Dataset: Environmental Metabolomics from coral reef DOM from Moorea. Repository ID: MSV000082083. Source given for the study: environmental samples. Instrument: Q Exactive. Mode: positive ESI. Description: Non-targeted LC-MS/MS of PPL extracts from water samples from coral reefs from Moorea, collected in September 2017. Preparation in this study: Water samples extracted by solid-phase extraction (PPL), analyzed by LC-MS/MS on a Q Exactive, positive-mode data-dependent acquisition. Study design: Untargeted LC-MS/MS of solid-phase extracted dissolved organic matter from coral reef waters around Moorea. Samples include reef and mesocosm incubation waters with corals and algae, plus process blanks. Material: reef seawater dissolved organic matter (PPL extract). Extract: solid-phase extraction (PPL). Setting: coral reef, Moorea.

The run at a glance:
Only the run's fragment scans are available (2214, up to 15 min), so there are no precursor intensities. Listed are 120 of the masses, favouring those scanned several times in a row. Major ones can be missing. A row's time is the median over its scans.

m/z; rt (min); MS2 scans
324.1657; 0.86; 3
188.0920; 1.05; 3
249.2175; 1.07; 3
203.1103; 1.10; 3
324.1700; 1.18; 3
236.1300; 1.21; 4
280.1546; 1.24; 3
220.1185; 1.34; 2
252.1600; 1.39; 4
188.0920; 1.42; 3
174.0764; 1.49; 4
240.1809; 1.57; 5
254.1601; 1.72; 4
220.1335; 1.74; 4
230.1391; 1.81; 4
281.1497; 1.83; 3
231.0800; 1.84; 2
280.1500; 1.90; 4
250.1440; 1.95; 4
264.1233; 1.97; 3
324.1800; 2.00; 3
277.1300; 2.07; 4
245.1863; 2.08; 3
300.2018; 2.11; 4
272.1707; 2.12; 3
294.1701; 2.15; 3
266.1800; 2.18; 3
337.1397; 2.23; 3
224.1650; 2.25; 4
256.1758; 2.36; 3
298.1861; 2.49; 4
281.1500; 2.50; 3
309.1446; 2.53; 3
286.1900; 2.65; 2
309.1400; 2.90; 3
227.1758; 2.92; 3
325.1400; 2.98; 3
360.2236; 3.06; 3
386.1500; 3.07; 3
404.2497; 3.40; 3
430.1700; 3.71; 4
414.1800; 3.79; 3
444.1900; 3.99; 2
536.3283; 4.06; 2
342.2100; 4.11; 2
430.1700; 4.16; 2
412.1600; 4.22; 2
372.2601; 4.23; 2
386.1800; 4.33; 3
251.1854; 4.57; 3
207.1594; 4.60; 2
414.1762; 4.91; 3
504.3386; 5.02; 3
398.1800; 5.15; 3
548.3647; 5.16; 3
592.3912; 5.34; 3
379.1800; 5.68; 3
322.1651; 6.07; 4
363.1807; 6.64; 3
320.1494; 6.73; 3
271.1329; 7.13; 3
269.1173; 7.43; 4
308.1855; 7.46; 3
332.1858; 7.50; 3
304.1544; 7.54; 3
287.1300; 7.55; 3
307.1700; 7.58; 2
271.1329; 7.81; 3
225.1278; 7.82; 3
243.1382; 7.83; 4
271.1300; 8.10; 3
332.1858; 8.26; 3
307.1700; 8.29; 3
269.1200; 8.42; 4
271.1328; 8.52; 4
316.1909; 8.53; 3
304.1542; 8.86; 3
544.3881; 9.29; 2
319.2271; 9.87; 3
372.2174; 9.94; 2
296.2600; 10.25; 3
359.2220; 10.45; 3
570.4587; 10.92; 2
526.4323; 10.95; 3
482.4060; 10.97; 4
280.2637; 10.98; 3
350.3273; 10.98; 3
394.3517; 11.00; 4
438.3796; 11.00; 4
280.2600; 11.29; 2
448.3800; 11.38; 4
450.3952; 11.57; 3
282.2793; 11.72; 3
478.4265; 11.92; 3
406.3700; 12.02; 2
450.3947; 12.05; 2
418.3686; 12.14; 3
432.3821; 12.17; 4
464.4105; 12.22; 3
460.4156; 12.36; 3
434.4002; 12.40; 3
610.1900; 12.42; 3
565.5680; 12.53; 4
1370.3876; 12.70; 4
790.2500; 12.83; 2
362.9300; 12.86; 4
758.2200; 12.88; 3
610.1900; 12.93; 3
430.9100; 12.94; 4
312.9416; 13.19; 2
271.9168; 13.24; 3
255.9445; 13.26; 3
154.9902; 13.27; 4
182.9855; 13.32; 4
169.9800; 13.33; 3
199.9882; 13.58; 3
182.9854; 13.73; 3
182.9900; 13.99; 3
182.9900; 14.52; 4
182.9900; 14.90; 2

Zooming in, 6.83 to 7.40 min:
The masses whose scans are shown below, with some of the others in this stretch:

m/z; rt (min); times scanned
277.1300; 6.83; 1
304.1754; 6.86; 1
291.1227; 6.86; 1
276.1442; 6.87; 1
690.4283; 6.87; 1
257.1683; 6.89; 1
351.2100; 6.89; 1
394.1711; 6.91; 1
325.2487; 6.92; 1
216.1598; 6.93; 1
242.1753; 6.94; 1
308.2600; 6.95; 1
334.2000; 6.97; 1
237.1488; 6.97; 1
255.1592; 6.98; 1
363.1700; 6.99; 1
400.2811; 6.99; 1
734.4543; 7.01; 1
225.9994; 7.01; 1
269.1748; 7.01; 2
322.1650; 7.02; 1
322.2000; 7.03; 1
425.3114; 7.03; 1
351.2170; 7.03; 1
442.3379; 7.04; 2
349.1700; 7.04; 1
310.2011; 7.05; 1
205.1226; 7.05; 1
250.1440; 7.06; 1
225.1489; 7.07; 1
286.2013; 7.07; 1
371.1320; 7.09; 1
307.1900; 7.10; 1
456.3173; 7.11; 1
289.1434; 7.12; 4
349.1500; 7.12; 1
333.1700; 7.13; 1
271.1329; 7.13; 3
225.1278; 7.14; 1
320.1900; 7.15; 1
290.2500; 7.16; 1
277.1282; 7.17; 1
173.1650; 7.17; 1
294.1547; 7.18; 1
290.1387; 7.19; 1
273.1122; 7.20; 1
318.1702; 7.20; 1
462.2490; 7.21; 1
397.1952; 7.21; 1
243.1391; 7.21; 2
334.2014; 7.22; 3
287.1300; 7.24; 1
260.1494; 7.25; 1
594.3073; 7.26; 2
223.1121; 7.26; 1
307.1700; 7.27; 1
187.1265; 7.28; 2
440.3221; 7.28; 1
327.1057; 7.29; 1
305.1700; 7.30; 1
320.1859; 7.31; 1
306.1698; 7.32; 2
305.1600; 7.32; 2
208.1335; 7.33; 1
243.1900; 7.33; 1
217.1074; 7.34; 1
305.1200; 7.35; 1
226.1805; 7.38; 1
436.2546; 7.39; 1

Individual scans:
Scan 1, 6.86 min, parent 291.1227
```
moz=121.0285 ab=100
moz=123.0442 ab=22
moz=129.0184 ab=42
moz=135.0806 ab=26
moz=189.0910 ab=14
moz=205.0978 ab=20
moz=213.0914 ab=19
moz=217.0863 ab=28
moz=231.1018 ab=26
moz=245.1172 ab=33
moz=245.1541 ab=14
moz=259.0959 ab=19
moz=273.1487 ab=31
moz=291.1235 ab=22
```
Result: Ion C16H19O5+, likely [M+H]+ of C16H18O5; structure open. Estimated probability 0.83.
Peak formulas, by exact mass:
m/z 121.0285 C7H5O2+
m/z 123.0442 C7H7O2+
m/z 129.0184 C5H5O4+
m/z 135.0806 C9H11O+
m/z 189.0910 C12H13O2+
m/z 213.0914 C14H13O2+ (loss of C2H6O3)
m/z 217.0863 C13H13O3+ (loss of C3H6O2)
m/z 231.1018 C14H15O3+ (loss of C2H4O2)
m/z 245.1172 C15H17O3+ (loss of CH2O2)
m/z 259.0959 C15H15O4+ (loss of CH4O)
m/z 291.1235 C16H19O5+ precursor

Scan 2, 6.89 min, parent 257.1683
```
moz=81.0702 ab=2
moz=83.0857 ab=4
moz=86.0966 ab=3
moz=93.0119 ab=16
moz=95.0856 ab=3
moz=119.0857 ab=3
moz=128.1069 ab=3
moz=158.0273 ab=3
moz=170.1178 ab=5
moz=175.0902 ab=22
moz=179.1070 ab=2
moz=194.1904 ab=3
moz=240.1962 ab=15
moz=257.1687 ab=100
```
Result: Ion C13H25N2OS+, likely [M+H]+ of C13H24N2OS; structure open. This scan alone may not settle the call. Estimated probability 0.88.
Peak formulas, by exact mass:
m/z 81.0702 C6H9+
m/z 83.0857 C6H11+
m/z 86.0966 C5H12N+
m/z 95.0856 C7H11+
m/z 119.0857 C9H11+
m/z 128.1069 C7H14NO+
m/z 175.0902 C7H15N2OS+ (loss of C6H10)
m/z 194.1904 C13H24N+ (loss of HNOS)
m/z 257.1687 C13H25N2OS+ precursor

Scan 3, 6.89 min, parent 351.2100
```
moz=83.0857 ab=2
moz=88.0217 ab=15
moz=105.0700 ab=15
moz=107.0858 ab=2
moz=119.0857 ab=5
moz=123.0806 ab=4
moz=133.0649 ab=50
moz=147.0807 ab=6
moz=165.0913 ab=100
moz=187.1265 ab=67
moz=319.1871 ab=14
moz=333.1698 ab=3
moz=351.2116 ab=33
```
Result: Tentative composition C19H31N2O2S+. Estimated probability 0.57.
Structure candidates for C19H30N2O2S [M+H]+, most likely first:
c1cc(C2CCCCO2)oc1CN1CCC(N2CCSCC2)CC1 (0.13)
COc1ccc(CCN(C)C(=S)NC2CCCCC2C)cc1OC (0.05)
CCC1CCC(NC(=S)NCCc2ccc(OC)c(OC)c2)CC1 (0.03)
other (0.79)
Peak formulas, by exact mass:
m/z 88.0217 C3H6NS+
m/z 105.0700 C8H9+
m/z 119.0857 C9H11+
m/z 123.0806 C8H11O+
m/z 133.0649 C9H9O+
m/z 147.0807 C10H11O+
m/z 165.0913 C10H13O2+
m/z 187.1265 C9H19N2S+
m/z 351.2116 C19H31N2O2S+ precursor

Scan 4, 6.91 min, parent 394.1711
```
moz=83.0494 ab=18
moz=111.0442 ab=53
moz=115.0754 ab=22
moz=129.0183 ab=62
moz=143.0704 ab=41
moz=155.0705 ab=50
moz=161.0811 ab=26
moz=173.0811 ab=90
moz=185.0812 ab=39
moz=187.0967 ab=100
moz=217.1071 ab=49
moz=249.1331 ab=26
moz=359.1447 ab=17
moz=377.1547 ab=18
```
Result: Ion C16H28NO10+, likely [M+NH4]+ of C16H24O10; structure open. Estimated probability 0.92. Likely class: Carboxylic acids and derivatives.
Peak formulas, by exact mass:
m/z 83.0494 C5H7O+
m/z 111.0442 C6H7O2+
m/z 115.0754 C6H11O2+
m/z 129.0183 C5H5O4+
m/z 143.0704 C7H11O3+
m/z 155.0705 C8H11O3+
m/z 161.0811 C7H13O4+
m/z 173.0811 C8H13O4+
m/z 185.0812 C9H13O4+
m/z 187.0967 C9H15O4+
m/z 217.1071 C10H17O5+
m/z 249.1331 C11H21O6+

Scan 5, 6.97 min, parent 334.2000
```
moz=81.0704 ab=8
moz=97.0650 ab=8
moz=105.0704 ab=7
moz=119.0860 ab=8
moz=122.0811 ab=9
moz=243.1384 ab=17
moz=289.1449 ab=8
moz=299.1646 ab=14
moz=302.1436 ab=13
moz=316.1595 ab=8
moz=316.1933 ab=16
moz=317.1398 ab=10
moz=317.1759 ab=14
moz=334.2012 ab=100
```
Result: Small ions: 122.0811 C4H12NO3+, 119.0860 C9H11+, 105.0704 C8H9+, 97.0650 C6H9O+, 81.0704 C6H9+.

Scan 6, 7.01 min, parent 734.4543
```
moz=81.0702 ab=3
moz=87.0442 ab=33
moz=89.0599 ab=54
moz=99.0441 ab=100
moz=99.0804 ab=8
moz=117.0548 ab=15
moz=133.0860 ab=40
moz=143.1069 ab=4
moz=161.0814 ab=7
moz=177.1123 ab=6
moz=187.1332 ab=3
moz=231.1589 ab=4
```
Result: Ion C33H68NO16+, likely [M+NH4]+ of C33H64O16; structure open. Estimated probability 0.96.
Peak formulas, by exact mass:
m/z 87.0442 C4H7O2+
m/z 89.0599 C4H9O2+
m/z 99.0441 C5H7O2+
m/z 99.0804 C6H11O+
m/z 117.0548 C5H9O3+
m/z 133.0860 C6H13O3+
m/z 143.1069 C8H15O2+
m/z 161.0814 C7H13O4+
m/z 177.1123 C8H17O4+
m/z 231.1589 C12H23O4+

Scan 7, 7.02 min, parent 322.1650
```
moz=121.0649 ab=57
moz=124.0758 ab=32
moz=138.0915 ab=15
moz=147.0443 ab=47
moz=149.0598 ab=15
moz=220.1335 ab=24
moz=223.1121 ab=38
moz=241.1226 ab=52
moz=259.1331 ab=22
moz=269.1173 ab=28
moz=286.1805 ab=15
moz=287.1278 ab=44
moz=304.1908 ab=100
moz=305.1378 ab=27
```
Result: Tentative composition C17H24NO5+. Estimated probability 0.81.
Peak formulas, by exact mass:
m/z 121.0649 C8H9O+
m/z 124.0758 C7H10NO+
m/z 138.0915 C8H12NO+
m/z 147.0443 C9H7O2+
m/z 149.0598 C9H9O2+
m/z 220.1335 C13H18NO2+
m/z 223.1121 C16H15O+
m/z 241.1226 C16H17O2+
m/z 259.1331 C16H19O3+ (loss of CH5NO2)
m/z 269.1173 C17H17O3+ (loss of 2 H2O + NH3)
m/z 287.1278 C17H19O4+ (loss of H2O + NH3)
m/z 305.1378 C17H21O5+ (loss of NH3)

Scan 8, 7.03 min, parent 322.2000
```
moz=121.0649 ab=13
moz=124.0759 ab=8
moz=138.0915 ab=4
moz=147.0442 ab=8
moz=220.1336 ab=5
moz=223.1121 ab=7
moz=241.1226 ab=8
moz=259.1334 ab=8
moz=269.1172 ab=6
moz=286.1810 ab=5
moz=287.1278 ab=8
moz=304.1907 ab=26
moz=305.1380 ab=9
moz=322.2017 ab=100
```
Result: The ion is C18H28NO4+. Estimated probability 1.00.
Peak formulas, by exact mass:
m/z 121.0649 C8H9O+
m/z 124.0759 C7H10NO+
m/z 138.0915 C8H12NO+
m/z 147.0442 C9H7O2+
m/z 220.1336 C13H18NO2+
m/z 223.1121 C16H15O+
m/z 241.1226 C16H17O2+
m/z 259.1334 C16H19O3+
m/z 286.1810 C18H24NO2+ (loss of 2 H2O)
m/z 304.1907 C18H26NO3+ (loss of H2O)
m/z 322.2017 C18H28NO4+ precursor

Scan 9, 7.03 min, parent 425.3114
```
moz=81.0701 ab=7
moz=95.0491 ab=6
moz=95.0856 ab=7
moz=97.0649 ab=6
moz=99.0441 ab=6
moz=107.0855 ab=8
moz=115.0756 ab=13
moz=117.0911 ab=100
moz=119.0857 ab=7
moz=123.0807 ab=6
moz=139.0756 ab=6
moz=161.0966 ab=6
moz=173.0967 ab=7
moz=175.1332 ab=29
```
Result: [M+H]+ of C21H44O8; probably PPG (7), CC(O)COC(C)COC(C)COC(C)COC(C)COC(C)COC(C)CO or a near isomer. Estimated probability 0.80.
Structure candidates for C21H44O8 [M+H]+, most likely first:
PPG (7), CC(O)COC(C)COC(C)COC(C)COC(C)COC(C)COC(C)CO (0.29)
CC(O)COCC(C)OCC(C)OCC(C)OCC(C)OCC(C)OCC(C)O (0.05)
OCCCOCCCOCCCOCCCOCCCOCCCOCCCO (0.04)
other (0.62)
Peak formulas, by exact mass:
m/z 81.0701 C6H9+
m/z 95.0491 C6H7O+
m/z 95.0856 C7H11+
m/z 97.0649 C6H9O+
m/z 99.0441 C5H7O2+
m/z 107.0855 C8H11+
m/z 115.0756 C6H11O2+
m/z 117.0911 C6H13O2+
m/z 119.0857 C9H11+
m/z 123.0807 C8H11O+
m/z 139.0756 C8H11O2+
m/z 161.0966 C11H13O+
m/z 173.0967 C12H13O+
m/z 175.1332 C9H19O3+

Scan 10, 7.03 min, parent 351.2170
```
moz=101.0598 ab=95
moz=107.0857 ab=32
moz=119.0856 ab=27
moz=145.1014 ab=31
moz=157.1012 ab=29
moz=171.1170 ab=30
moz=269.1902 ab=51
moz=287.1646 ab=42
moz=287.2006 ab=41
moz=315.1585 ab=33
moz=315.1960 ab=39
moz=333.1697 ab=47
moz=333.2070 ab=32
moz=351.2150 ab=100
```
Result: Mass differences fit H2O to 333.2070, 2 H2O to 315.1960, CH2O2 + H2O to 287.2006. Small ions: 171.1170 C13H15+, 157.1012 C12H13+, 145.1014 C11H13+, 119.0856 C9H11+, 107.0857 C8H11+, 101.0598 C5H9O2+.

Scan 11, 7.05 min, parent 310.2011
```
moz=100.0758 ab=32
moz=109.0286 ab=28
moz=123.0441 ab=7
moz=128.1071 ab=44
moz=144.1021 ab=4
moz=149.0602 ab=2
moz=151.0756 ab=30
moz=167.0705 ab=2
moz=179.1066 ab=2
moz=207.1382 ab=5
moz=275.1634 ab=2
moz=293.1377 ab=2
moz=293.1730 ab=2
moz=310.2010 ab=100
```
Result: The ion is C17H28NO4+. Estimated probability 1.00.
Peak formulas, by exact mass:
m/z 100.0758 C5H10NO+
m/z 109.0286 C6H5O2+
m/z 123.0441 C7H7O2+
m/z 128.1071 C7H14NO+
m/z 144.1021 C7H14NO2+
m/z 149.0602 C9H9O2+
m/z 151.0756 C9H11O2+
m/z 167.0705 C9H11O3+
m/z 207.1382 C13H19O2+
m/z 310.2010 C17H28NO4+ precursor

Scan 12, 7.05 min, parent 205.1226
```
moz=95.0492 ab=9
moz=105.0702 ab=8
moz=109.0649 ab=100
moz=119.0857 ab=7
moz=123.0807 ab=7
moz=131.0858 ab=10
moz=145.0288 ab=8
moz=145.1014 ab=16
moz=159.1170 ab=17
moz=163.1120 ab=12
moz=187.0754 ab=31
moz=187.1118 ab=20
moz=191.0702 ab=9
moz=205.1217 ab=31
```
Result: The ion is C13H17O2+. Estimated probability 1.00.
Peak formulas, by exact mass:
m/z 95.0492 C6H7O+
m/z 105.0702 C8H9+
m/z 109.0649 C7H9O+ (loss of C6H8O)
m/z 119.0857 C9H11+ (loss of C4H6O2)
m/z 123.0807 C8H11O+ (loss of C5H6O)
m/z 131.0858 C10H11+ (loss of C3H6O2)
m/z 145.1014 C11H13+ (loss of C2H4O2)
m/z 159.1170 C12H15+ (loss of CH2O2)
m/z 163.1120 C11H15O+ (loss of C2H2O)
m/z 187.1118 C13H15O+ (loss of H2O)
m/z 205.1217 C13H17O2+ precursor

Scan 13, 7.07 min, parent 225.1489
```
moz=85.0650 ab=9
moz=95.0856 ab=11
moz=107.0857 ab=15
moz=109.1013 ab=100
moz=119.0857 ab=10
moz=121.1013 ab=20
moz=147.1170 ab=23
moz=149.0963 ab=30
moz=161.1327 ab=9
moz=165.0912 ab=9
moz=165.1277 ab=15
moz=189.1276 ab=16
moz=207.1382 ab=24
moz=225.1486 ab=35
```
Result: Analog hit: 7-methylidene-10-oxo-4-propan-2-ylundec-5-enoic acid | C=C(C=CC(CCC(=O)O)C(C)C)CCC(C)=O | [M+H]+ | delta -28.0313 | -C2H4. 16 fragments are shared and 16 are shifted. Likely C13H20O3, observed as [M+H]+. The link is tentative.
Peak formulas, by exact mass:
m/z 85.0650 C5H9O+
m/z 95.0856 C7H11+
m/z 107.0857 C8H11+
m/z 109.1013 C8H13+
m/z 119.0857 C9H11+
m/z 121.1013 C9H13+
m/z 147.1170 C11H15+ (loss of C2H6O3)
m/z 149.0963 C10H13O+ (loss of C3H8O2)
m/z 161.1327 C12H17+ (loss of CH2O2 + H2O)
m/z 165.0912 C10H13O2+ (loss of C3H8O)
m/z 165.1277 C11H17O+ (loss of C2H4O2)
m/z 189.1276 C13H17O+ (loss of 2 H2O)
m/z 207.1382 C13H19O2+ (loss of H2O)
m/z 225.1486 C13H21O3+ precursor

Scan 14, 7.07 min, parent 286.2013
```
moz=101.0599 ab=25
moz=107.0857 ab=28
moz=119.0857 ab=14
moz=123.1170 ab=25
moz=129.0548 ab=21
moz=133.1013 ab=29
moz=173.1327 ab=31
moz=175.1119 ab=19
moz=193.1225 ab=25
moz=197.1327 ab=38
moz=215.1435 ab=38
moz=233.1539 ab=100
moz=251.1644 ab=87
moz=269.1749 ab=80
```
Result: Ion C15H28NO4+, likely [M+NH4]+ of C15H24O4; structure open. Estimated probability 0.98.
Peak formulas, by exact mass:
m/z 101.0599 C5H9O2+
m/z 107.0857 C8H11+
m/z 119.0857 C9H11+
m/z 123.1170 C9H15+
m/z 129.0548 C6H9O3+
m/z 133.1013 C10H13+
m/z 173.1327 C13H17+
m/z 175.1119 C12H15O+
m/z 193.1225 C12H17O2+
m/z 197.1327 C15H17+
m/z 215.1435 C15H19O+
m/z 233.1539 C15H21O2+ (loss of 2 H2O + NH3)
m/z 251.1644 C15H23O3+ (loss of H2O + NH3)
m/z 269.1749 C15H25O4+ (loss of NH3)

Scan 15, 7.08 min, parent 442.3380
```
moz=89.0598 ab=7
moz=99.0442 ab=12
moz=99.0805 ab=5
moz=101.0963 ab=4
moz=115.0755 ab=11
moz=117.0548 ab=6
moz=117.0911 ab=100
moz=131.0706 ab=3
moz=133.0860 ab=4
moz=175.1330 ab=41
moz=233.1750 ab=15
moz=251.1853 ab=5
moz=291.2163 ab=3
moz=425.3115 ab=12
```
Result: Comes out with scan 9, and together they fit one molecule, C21H44O8, as [M+H]+ there and [M+NH4]+ here. Likely PPG (7), CC(O)COC(C)COC(C)COC(C)COC(C)COC(C)COC(C)CO (C21H44O8, [M+NH4]+). Estimated probability 0.74. Likely class: Organooxygen compounds.
Structure candidates for C21H44O8 [M+NH4]+, most likely first:
PPG (7), CC(O)COC(C)COC(C)COC(C)COC(C)COC(C)COC(C)CO (0.74)
CC(O)COCC(C)OCC(C)OCC(C)OCC(C)OCC(C)OCC(C)O (0.04)
other (0.22)
Peak formulas, by exact mass:
m/z 89.0598 C4H9O2+ (*COC(C)CO)
m/z 99.0442 C5H7O2+
m/z 99.0805 C6H11O+
m/z 115.0755 C6H11O2+
m/z 117.0548 C5H9O3+
m/z 117.0911 C6H13O2+
m/z 133.0860 C6H13O3+
m/z 175.1330 C9H19O3+
m/z 233.1750 C12H25O4+
m/z 251.1853 C12H27O5+
m/z 425.3115 C21H45O8+ (loss of NH3)

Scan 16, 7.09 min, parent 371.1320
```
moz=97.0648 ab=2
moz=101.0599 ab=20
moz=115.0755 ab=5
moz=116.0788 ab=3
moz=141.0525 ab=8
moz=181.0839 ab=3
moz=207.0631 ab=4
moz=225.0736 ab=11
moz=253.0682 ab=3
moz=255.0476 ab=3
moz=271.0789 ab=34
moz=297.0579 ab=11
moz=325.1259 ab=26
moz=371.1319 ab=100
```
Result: Ion C15H24NaO9+, likely [M+Na]+ of C15H24O9; structure open. Estimated probability 0.99.
Peak formulas, by exact mass:
m/z 97.0648 C6H9O+
m/z 101.0599 C5H9O2+
m/z 115.0755 C6H11O2+
m/z 141.0525 C5H10NaO3+
m/z 181.0839 C8H14NaO3+
m/z 207.0631 C9H12NaO4+
m/z 225.0736 C9H14NaO5+
m/z 253.0682 C10H14NaO6+
m/z 255.0476 C9H12NaO7+
m/z 271.0789 C10H16NaO7+
m/z 297.0579 C11H14NaO8+ (loss of C4H10O)
m/z 325.1259 C14H22NaO7+ (loss of CH2O2)
m/z 371.1319 C15H24NaO9+ precursor

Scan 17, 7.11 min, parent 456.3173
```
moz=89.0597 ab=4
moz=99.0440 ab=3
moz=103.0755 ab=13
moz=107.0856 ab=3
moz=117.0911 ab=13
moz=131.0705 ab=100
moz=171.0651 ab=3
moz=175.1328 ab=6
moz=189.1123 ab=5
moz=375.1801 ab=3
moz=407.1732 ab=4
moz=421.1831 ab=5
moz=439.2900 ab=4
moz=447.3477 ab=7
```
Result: Ion C21H46NO9+, likely [M+NH4]+ of C21H42O9; structure open. Estimated probability 0.94. Likely class: Organooxygen compounds.
Structure candidates for C21H42O9 [M+NH4]+, most likely first:
CC(O)COC(C)COC(C)COC(C)COC(C)COC(C)COC(C)C(=O)O (in silico) (0.19)
CC(O)COC(C)COC(C)COC(C)COC(C)COC(C)COCCC(=O)O (0.08)
other (0.73)
Peak formulas, by exact mass:
m/z 89.0597 C4H9O2+
m/z 103.0755 C5H11O2+
m/z 117.0911 C6H13O2+
m/z 131.0705 C6H11O3+
m/z 175.1328 C9H19O3+
m/z 189.1123 C9H17O4+
m/z 439.2900 C21H43O9+ (loss of NH3)

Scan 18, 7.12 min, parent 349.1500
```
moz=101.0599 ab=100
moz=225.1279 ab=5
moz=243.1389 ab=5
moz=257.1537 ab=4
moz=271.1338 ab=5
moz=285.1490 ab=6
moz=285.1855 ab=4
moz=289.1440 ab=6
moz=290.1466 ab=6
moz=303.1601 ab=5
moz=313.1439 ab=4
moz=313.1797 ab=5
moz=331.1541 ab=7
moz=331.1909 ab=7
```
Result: Comes out with scan 16, and the two masses fit one molecule, C15H24O9, as [M+Na]+ there and [M+H]+ here. So this ion is probably C15H25O9+.
Peak formulas, by exact mass:
m/z 101.0599 C5H9O2+

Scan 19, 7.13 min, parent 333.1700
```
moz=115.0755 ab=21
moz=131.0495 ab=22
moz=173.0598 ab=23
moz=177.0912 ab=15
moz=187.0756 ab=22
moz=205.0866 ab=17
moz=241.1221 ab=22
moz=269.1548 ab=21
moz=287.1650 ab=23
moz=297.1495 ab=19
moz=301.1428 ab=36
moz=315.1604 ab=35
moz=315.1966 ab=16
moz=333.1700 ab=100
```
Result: The ion is C19H25O5+. Estimated probability 0.99.
Peak formulas, by exact mass:
m/z 115.0755 C6H11O2+
m/z 131.0495 C9H7O+
m/z 173.0598 C11H9O2+
m/z 177.0912 C11H13O2+
m/z 187.0756 C12H11O2+
m/z 205.0866 C12H13O3+
m/z 241.1221 C16H17O2+ (loss of C3H8O3)
m/z 269.1548 C18H21O2+ (loss of CH2O2 + H2O)
m/z 287.1650 C18H23O3+ (loss of CH2O2)
m/z 297.1495 C19H21O3+ (loss of 2 H2O)
m/z 301.1428 C18H21O4+ (loss of CH4O)
m/z 315.1604 C19H23O4+ (loss of H2O)
m/z 333.1700 C19H25O5+ precursor

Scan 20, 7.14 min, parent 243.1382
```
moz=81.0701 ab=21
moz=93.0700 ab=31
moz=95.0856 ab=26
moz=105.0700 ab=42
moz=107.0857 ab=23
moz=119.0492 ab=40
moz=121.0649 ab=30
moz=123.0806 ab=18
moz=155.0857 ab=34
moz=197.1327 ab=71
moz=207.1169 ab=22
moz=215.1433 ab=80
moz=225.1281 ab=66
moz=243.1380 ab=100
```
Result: The ion is C16H19O2+. Estimated probability 1.00.
Peak formulas, by exact mass:
m/z 81.0701 C6H9+
m/z 93.0700 C7H9+
m/z 95.0856 C7H11+
m/z 105.0700 C8H9+
m/z 107.0857 C8H11+
m/z 119.0492 C8H7O+
m/z 121.0649 C8H9O+
m/z 123.0806 C8H11O+
m/z 155.0857 C12H11+ (loss of C4H8O2)
m/z 197.1327 C15H17+ (loss of CH2O2)
m/z 207.1169 C16H15+ (loss of 2 H2O)
m/z 215.1433 C15H19O+ (loss of CO)
m/z 225.1281 C16H17O+ (loss of H2O)
m/z 243.1380 C16H19O2+ precursor

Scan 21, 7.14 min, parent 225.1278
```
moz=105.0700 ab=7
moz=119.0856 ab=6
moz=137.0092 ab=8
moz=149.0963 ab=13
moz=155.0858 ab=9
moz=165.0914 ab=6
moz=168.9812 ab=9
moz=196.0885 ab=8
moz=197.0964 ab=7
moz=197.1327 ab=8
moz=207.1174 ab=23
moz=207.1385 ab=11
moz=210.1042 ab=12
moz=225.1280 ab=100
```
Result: The ion is best explained as C16H17O+.
Peak formulas, by exact mass:
m/z 105.0700 C8H9+
m/z 119.0856 C9H11+
m/z 149.0963 C10H13O+ (loss of C6H4)
m/z 155.0858 C12H11+ (loss of C4H6O)
m/z 196.0885 C14H12O+•
m/z 197.0964 C14H13O+ (loss of C2H4)
m/z 197.1327 C15H17+ (loss of CO)
m/z 207.1174 C16H15+ (loss of H2O)
m/z 210.1042 C15H14O+•
m/z 225.1280 C16H17O+ precursor

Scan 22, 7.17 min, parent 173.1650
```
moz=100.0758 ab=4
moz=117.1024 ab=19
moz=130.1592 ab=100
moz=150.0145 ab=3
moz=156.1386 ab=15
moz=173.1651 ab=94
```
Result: Ion C9H21N2O+, likely [M+H]+ of C9H20N2O; structure open. Estimated probability 0.99. Likely class: Organic carbonic acids and derivatives.
Structure candidates for C9H20N2O [M+H]+, most likely first:
1,1-dibutylurea, CCCCN(CCCC)C(N)=O (0.46)
other (0.54)
Peak formulas, by exact mass:
m/z 100.0758 C5H10NO+ (loss of C4H11N)
m/z 117.1024 C5H13N2O+ (loss of C4H8)
m/z 130.1592 C8H20N+ (loss of HNCO)
m/z 156.1386 C9H18NO+ (loss of NH3)
m/z 173.1651 C9H21N2O+ precursor

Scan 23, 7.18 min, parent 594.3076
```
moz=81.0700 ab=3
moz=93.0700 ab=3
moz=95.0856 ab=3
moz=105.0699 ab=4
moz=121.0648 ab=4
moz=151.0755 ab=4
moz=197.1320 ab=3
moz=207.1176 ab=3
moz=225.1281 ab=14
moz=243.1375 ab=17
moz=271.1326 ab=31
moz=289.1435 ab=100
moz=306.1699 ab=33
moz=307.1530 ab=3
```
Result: Ranked ion formulas (unconfirmed): C34H44NO8+ 0.62. Under C34H44NO8+: fragment formulas: 306.1699 C17H24NO4+, 289.1435 C17H21O4+, 271.1326 C17H19O3+, 243.1375 C16H19O2+, 225.1281 C16H17O+, 151.0755 C9H11O2+, 105.0699 C8H9+.

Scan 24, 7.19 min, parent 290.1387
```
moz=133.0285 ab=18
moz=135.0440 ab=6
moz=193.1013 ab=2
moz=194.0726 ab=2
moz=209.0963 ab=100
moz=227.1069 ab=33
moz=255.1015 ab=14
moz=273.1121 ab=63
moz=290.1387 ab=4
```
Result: Ion C16H20NO4+, likely [M+NH4]+ of C16H16O4; structure open. Estimated probability 0.91.
Peak formulas, by exact mass:
m/z 133.0285 C8H5O2+
m/z 135.0440 C8H7O2+
m/z 209.0963 C15H13O+
m/z 227.1069 C15H15O2+ (loss of CH5NO2)
m/z 255.1015 C16H15O3+ (loss of H2O + NH3)
m/z 273.1121 C16H17O4+ (loss of NH3)
m/z 290.1387 C16H20NO4+ precursor

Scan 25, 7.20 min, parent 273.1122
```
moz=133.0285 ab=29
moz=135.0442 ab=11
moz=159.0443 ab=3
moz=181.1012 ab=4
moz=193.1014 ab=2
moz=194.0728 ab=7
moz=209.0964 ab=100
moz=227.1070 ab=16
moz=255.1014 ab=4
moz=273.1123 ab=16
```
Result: Elutes with scan 24, and the two masses fit one molecule, C16H16O4, as [M+NH4]+ there and [M+H]+ here. So this ion is probably C16H17O4+.
Peak formulas, by exact mass:
m/z 133.0285 C8H5O2+
m/z 135.0442 C8H7O2+
m/z 181.1012 C14H13+ (loss of C2H4O4)
m/z 209.0964 C15H13O+ (loss of CH2O2 + H2O)
m/z 227.1070 C15H15O2+ (loss of CH2O2)
m/z 273.1123 C16H17O4+ precursor

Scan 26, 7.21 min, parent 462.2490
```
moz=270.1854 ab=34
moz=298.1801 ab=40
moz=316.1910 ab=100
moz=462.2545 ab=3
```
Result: Ion C25H36NO7+, likely [M+H]+ of C25H35NO7; structure open. Estimated probability 0.91.
Peak formulas, by exact mass:
m/z 270.1854 C18H24NO+
m/z 298.1801 C19H24NO2+
m/z 316.1910 C19H26NO3+
m/z 462.2545 C25H36NO7+ precursor

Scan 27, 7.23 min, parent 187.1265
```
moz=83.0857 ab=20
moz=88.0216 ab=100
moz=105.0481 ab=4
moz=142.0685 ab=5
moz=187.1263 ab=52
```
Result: Likely 3-cyclohexyl-1,1-dimethylthiourea, CN(C)C(=S)NC1CCCCC1 (C9H18N2S, [M+H]+). Estimated probability 0.76.
Structure candidates for C9H18N2S [M+H]+, most likely first:
3-cyclohexyl-1,1-dimethylthiourea, CN(C)C(=S)NC1CCCCC1 (0.76)
other (0.24)
Peak formulas, by exact mass:
m/z 83.0857 C6H11+ (*C1CCCCC1)
m/z 88.0216 C3H6NS+ (loss of C6H13N)
m/z 142.0685 C7H12NS+ (loss of C2H7N)
m/z 187.1263 C9H19N2S+ precursor

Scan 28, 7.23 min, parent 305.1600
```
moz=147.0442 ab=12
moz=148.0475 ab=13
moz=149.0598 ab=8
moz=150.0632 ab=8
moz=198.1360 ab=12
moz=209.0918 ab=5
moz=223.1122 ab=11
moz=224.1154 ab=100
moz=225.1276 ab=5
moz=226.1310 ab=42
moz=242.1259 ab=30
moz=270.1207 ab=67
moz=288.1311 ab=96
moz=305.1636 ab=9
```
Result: The ion is C14H25O7+. This scan alone may not settle the call. Some main peaks are unassigned, so the spectrum may be mixed.

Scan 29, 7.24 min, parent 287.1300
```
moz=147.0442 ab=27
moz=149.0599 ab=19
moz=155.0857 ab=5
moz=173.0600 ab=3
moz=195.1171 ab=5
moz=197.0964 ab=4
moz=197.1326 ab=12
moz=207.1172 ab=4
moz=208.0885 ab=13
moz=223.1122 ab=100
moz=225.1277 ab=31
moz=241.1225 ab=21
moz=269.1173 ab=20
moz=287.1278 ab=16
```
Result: Tentative composition C17H19O4+. Estimated probability 0.80.
Peak formulas, by exact mass:
m/z 147.0442 C9H7O2+
m/z 149.0599 C9H9O2+
m/z 155.0857 C12H11+
m/z 195.1171 C15H15+ (loss of C2H4O4)
m/z 197.0964 C14H13O+ (loss of C3H6O3)
m/z 197.1326 C15H17+ (loss of C2H2O4)
m/z 207.1172 C16H15+ (loss of CH4O4)
m/z 208.0885 C15H12O+•
m/z 223.1122 C16H15O+ (loss of CH2O2 + H2O)
m/z 225.1277 C16H17O+ (loss of CH2O3)
m/z 241.1225 C16H17O2+ (loss of CH2O2)
m/z 269.1173 C17H17O3+ (loss of H2O)
m/z 287.1278 C17H19O4+ precursor

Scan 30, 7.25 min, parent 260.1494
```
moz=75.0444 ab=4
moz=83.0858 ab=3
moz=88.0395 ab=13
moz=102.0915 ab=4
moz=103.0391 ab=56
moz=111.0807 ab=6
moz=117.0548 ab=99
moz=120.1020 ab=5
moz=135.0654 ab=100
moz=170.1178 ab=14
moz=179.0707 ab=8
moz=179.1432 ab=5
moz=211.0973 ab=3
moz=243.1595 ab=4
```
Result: Ion C12H22NO5+, likely [M+H]+ of C12H21NO5; structure open. Estimated probability 0.96.
Peak formulas, by exact mass:
m/z 88.0395 C3H6NO2+
m/z 103.0391 C4H7O3+
m/z 111.0807 C7H11O+
m/z 117.0548 C5H9O3+
m/z 120.1020 C5H14NO2+
m/z 135.0654 C5H11O4+
m/z 170.1178 C9H16NO2+ (loss of C3H6O3)
m/z 179.0707 C10H11O3+

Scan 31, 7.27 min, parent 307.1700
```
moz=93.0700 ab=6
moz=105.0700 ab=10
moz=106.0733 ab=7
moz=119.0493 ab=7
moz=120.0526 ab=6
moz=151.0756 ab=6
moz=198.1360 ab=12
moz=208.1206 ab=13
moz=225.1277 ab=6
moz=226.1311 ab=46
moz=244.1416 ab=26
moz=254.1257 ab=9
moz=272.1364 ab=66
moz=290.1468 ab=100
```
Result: Small ions: 151.0756 C9H11O2+, 105.0700 C8H9+, 93.0700 C7H9+.

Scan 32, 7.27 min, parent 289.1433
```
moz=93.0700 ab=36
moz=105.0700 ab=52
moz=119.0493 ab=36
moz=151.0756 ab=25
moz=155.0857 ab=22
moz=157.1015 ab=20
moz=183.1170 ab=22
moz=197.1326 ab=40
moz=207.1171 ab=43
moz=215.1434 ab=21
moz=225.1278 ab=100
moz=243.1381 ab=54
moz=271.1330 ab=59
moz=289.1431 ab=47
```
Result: The ion is C17H21O4+. Estimated probability 1.00.
Peak formulas, by exact mass:
m/z 93.0700 C7H9+
m/z 105.0700 C8H9+
m/z 119.0493 C8H7O+
m/z 151.0756 C9H11O2+
m/z 155.0857 C12H11+
m/z 157.1015 C12H13+
m/z 183.1170 C14H15+
m/z 197.1326 C15H17+ (loss of C2H4O4)
m/z 207.1171 C16H15+
m/z 215.1434 C15H19O+ (loss of C2H2O3)
m/z 225.1278 C16H17O+ (loss of CH2O2 + H2O)
m/z 243.1381 C16H19O2+ (loss of CH2O2)
m/z 271.1330 C17H19O3+ (loss of H2O)
m/z 289.1431 C17H21O4+ precursor

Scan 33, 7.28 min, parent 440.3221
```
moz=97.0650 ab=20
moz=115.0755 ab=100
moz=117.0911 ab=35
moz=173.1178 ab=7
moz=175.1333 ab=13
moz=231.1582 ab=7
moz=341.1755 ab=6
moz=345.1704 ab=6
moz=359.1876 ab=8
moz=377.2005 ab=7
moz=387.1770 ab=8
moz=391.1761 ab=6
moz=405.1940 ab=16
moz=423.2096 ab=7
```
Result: Ion C21H46NO8+, likely [M+NH4]+ of C21H42O8; structure open. Estimated probability 0.94.
Peak formulas, by exact mass:
m/z 97.0650 C6H9O+
m/z 115.0755 C6H11O2+
m/z 117.0911 C6H13O2+
m/z 173.1178 C9H17O3+
m/z 175.1333 C9H19O3+

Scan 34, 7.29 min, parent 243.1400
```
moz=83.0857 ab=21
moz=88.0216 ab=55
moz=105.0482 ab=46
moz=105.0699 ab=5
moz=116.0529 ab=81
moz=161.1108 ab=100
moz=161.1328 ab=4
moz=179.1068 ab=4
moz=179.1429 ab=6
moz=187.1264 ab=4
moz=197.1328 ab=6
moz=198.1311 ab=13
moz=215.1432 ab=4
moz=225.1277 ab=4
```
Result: Small ions: 83.0857 C6H11+.

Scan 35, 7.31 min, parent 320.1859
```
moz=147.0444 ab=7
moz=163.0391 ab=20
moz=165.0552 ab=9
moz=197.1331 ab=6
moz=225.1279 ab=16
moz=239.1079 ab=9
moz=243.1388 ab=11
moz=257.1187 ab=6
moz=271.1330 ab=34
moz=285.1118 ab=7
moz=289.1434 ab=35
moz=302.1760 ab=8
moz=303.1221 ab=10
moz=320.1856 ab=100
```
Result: The ion is C18H26NO4+. Estimated probability 1.00.
Peak formulas, by exact mass:
m/z 147.0444 C9H7O2+
m/z 163.0391 C9H7O3+
m/z 165.0552 C9H9O3+
m/z 197.1331 C15H17+
m/z 225.1279 C16H17O+
m/z 239.1079 C16H15O2+
m/z 243.1388 C16H19O2+ (loss of C2H7NO2)
m/z 271.1330 C17H19O3+
m/z 289.1434 C17H21O4+ (loss of CH5N)
m/z 302.1760 C18H24NO3+ (loss of H2O)
m/z 320.1856 C18H26NO4+ precursor

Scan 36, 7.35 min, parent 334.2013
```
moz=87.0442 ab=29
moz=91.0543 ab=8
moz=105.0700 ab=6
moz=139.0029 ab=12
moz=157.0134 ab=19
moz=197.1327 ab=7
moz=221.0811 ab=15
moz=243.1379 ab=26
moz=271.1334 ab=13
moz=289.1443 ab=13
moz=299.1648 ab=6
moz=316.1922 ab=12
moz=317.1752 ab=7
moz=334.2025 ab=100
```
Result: Tentative composition C19H28NO4+. Estimated probability 0.88.
Peak formulas, by exact mass:
m/z 87.0442 C4H7O2+
m/z 91.0543 C7H7+
m/z 105.0700 C8H9+
m/z 197.1327 C15H17+
m/z 221.0811 C12H13O4+
m/z 243.1379 C16H19O2+ (loss of C3H9NO2)
m/z 271.1334 C17H19O3+
m/z 289.1443 C17H21O4+ (loss of C2H7N)
m/z 299.1648 C19H23O3+ (loss of H2O + NH3)
m/z 316.1922 C19H26NO3+ (loss of H2O)
m/z 317.1752 C19H25O4+ (loss of NH3)
m/z 334.2025 C19H28NO4+ precursor

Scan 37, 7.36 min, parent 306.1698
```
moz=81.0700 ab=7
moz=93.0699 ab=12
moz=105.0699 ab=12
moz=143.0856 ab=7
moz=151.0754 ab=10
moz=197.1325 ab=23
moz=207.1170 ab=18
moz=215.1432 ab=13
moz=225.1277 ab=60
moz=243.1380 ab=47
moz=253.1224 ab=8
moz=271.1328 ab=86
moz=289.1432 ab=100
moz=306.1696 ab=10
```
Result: Level 3: related to the [M+NH4]+ ion of 11a-Hydroxy-4,4,9-trimethyl-9-vinyl-1,2,3,4,9,10,11,11a-octahydrodibenzo[c,e]oxepine-5,7-dione, C=CC1(C)C=C2C(=O)OC(=O)C3=C(CCCC3(C)C)C2(O)CC1, with -C2H4 (-28.0313 Da). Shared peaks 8, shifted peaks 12. Formula C17H20O4, [M+NH4]+. The formula is firmer than the structure.
Peak formulas, by exact mass:
m/z 93.0699 C7H9+
m/z 105.0699 C8H9+
m/z 143.0856 C11H11+
m/z 197.1325 C15H17+
m/z 207.1170 C16H15+
m/z 225.1277 C16H17O+
m/z 243.1380 C16H19O2+ (loss of CH5NO2)
m/z 253.1224 C17H17O2+ (loss of 2 H2O + NH3)
m/z 271.1328 C17H19O3+ (loss of H2O + NH3)
m/z 289.1432 C17H21O4+ (loss of NH3)
m/z 306.1696 C17H24NO4+ precursor

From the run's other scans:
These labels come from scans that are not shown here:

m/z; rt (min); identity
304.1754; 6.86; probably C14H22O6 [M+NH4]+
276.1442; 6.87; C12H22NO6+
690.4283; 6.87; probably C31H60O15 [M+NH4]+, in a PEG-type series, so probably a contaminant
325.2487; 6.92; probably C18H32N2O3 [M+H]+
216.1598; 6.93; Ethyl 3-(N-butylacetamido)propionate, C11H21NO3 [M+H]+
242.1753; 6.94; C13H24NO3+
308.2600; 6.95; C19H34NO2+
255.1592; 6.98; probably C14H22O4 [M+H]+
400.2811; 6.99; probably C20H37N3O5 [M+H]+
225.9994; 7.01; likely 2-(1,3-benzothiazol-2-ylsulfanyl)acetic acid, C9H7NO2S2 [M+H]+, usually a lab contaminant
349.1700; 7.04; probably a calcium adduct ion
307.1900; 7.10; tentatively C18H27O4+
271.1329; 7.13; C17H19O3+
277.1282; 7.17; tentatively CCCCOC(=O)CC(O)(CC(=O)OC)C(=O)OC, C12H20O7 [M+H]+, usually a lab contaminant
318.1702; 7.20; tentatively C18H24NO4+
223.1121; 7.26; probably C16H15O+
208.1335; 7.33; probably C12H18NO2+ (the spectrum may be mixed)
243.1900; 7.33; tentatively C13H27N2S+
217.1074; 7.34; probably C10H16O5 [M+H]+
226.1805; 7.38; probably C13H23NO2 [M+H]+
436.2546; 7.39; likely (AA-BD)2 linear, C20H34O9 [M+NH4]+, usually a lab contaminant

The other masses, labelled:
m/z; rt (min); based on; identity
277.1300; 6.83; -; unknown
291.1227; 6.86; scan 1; probably C16H18O5 [M+H]+
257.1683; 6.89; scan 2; probably C13H24N2OS [M+H]+
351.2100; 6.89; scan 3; tentatively C19H31N2O2S+
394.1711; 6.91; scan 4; probably C16H24O10 [M+NH4]+
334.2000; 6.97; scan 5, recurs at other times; unknown (perhaps background, or a peak's tail)
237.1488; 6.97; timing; probably [M+H-H2O]+ of the molecule that gives 255.1592 (C14H22O4)
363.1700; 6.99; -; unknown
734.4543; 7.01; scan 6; probably C33H64O16 [M+NH4]+, in a PEG-type series, so probably a contaminant
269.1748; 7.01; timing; probably [M+H]+ of the molecule that gives 286.2013 (C15H24O4)
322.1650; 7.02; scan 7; tentatively C17H24NO5+
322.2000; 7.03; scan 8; C18H28NO4+
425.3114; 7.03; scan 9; likely PPG (7) or an isomer, C21H44O8 [M+H]+, usually a lab contaminant
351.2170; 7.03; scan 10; unknown
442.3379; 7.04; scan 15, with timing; probably [M+NH4]+ of the molecule that gives 425.3114 (likely PPG (7) or an isomer), usually a lab contaminant
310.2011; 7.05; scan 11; C17H28NO4+
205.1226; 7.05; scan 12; C13H17O2+
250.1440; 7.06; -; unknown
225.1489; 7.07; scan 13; probably C13H20O3 [M+H]+
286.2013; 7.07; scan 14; probably C15H24O4 [M+NH4]+
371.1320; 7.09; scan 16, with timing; probably [M+Na]+ of the molecule that gives 349.1500 (C15H24O9)
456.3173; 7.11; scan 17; probably C21H42O9 [M+NH4]+
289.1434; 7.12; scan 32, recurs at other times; C17H21O4+ (perhaps background, or a peak's tail)
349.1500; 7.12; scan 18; probably C15H24O9 [M+H]+
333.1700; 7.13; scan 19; C19H25O5+
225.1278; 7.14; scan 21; C16H17O+
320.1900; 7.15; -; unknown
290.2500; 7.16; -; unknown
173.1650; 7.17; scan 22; probably C9H20N2O [M+H]+
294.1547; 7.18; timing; probably [M+NH4]+ of the molecule that gives 277.1282 (tentatively CCCCOC(=O)CC(O)(CC(=O)OC)C(=O)OC), usually a lab contaminant
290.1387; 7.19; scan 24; probably C16H16O4 [M+NH4]+
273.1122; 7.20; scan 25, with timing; probably [M+H]+ of the molecule that gives 290.1387 (C16H16O4)
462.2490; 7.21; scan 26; probably C25H35NO7 [M+H]+
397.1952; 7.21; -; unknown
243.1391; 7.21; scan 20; C16H19O2+
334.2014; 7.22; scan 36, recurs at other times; tentatively C19H28NO4+ (perhaps background, or a peak's tail)
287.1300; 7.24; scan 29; tentatively C17H19O4+
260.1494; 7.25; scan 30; probably C12H21NO5 [M+H]+
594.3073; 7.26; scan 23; unknown
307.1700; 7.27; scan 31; unknown
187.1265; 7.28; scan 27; likely 3-cyclohexyl-1,1-dimethylthiourea, C9H18N2S [M+H]+
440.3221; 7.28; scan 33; probably C21H42O8 [M+NH4]+
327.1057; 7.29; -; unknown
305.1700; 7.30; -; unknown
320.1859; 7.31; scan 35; C18H26NO4+
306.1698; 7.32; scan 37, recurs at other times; probably C17H20O4 [M+NH4]+ (perhaps background, or a peak's tail)
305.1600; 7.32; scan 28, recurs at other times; probably C14H25O7+ (the spectrum may be mixed) (perhaps background, or a peak's tail)
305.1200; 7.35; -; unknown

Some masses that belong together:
- At 6.98 min, 2 masses probably come from one molecule, C14H22O4: 255.1592 [M+H]+ and 237.1488 [M+H-H2O]+.
- At 7.03 min, 2 masses probably come from one molecule, likely PPG (7) or an isomer (C21H44O8), usually a lab contaminant: 425.3114 [M+H]+ and 442.3379 [M+NH4]+.
- At 7.07 min, 2 masses probably come from one molecule, C15H24O4: 286.2013 [M+NH4]+ and 269.1748 [M+H]+.
- At 7.12 min, 2 masses probably come from one molecule, C15H24O9: 349.1500 [M+H]+ and 371.1320 [M+Na]+.
- At 7.17 min, 2 masses probably come from one molecule, tentatively CCCCOC(=O)CC(O)(CC(=O)OC)C(=O)OC (C12H20O7), usually a lab contaminant: 277.1282 [M+H]+ and 294.1547 [M+NH4]+.
- At 7.19 min, 2 masses probably come from one molecule, C16H16O4: 290.1387 [M+NH4]+ and 273.1122 [M+H]+.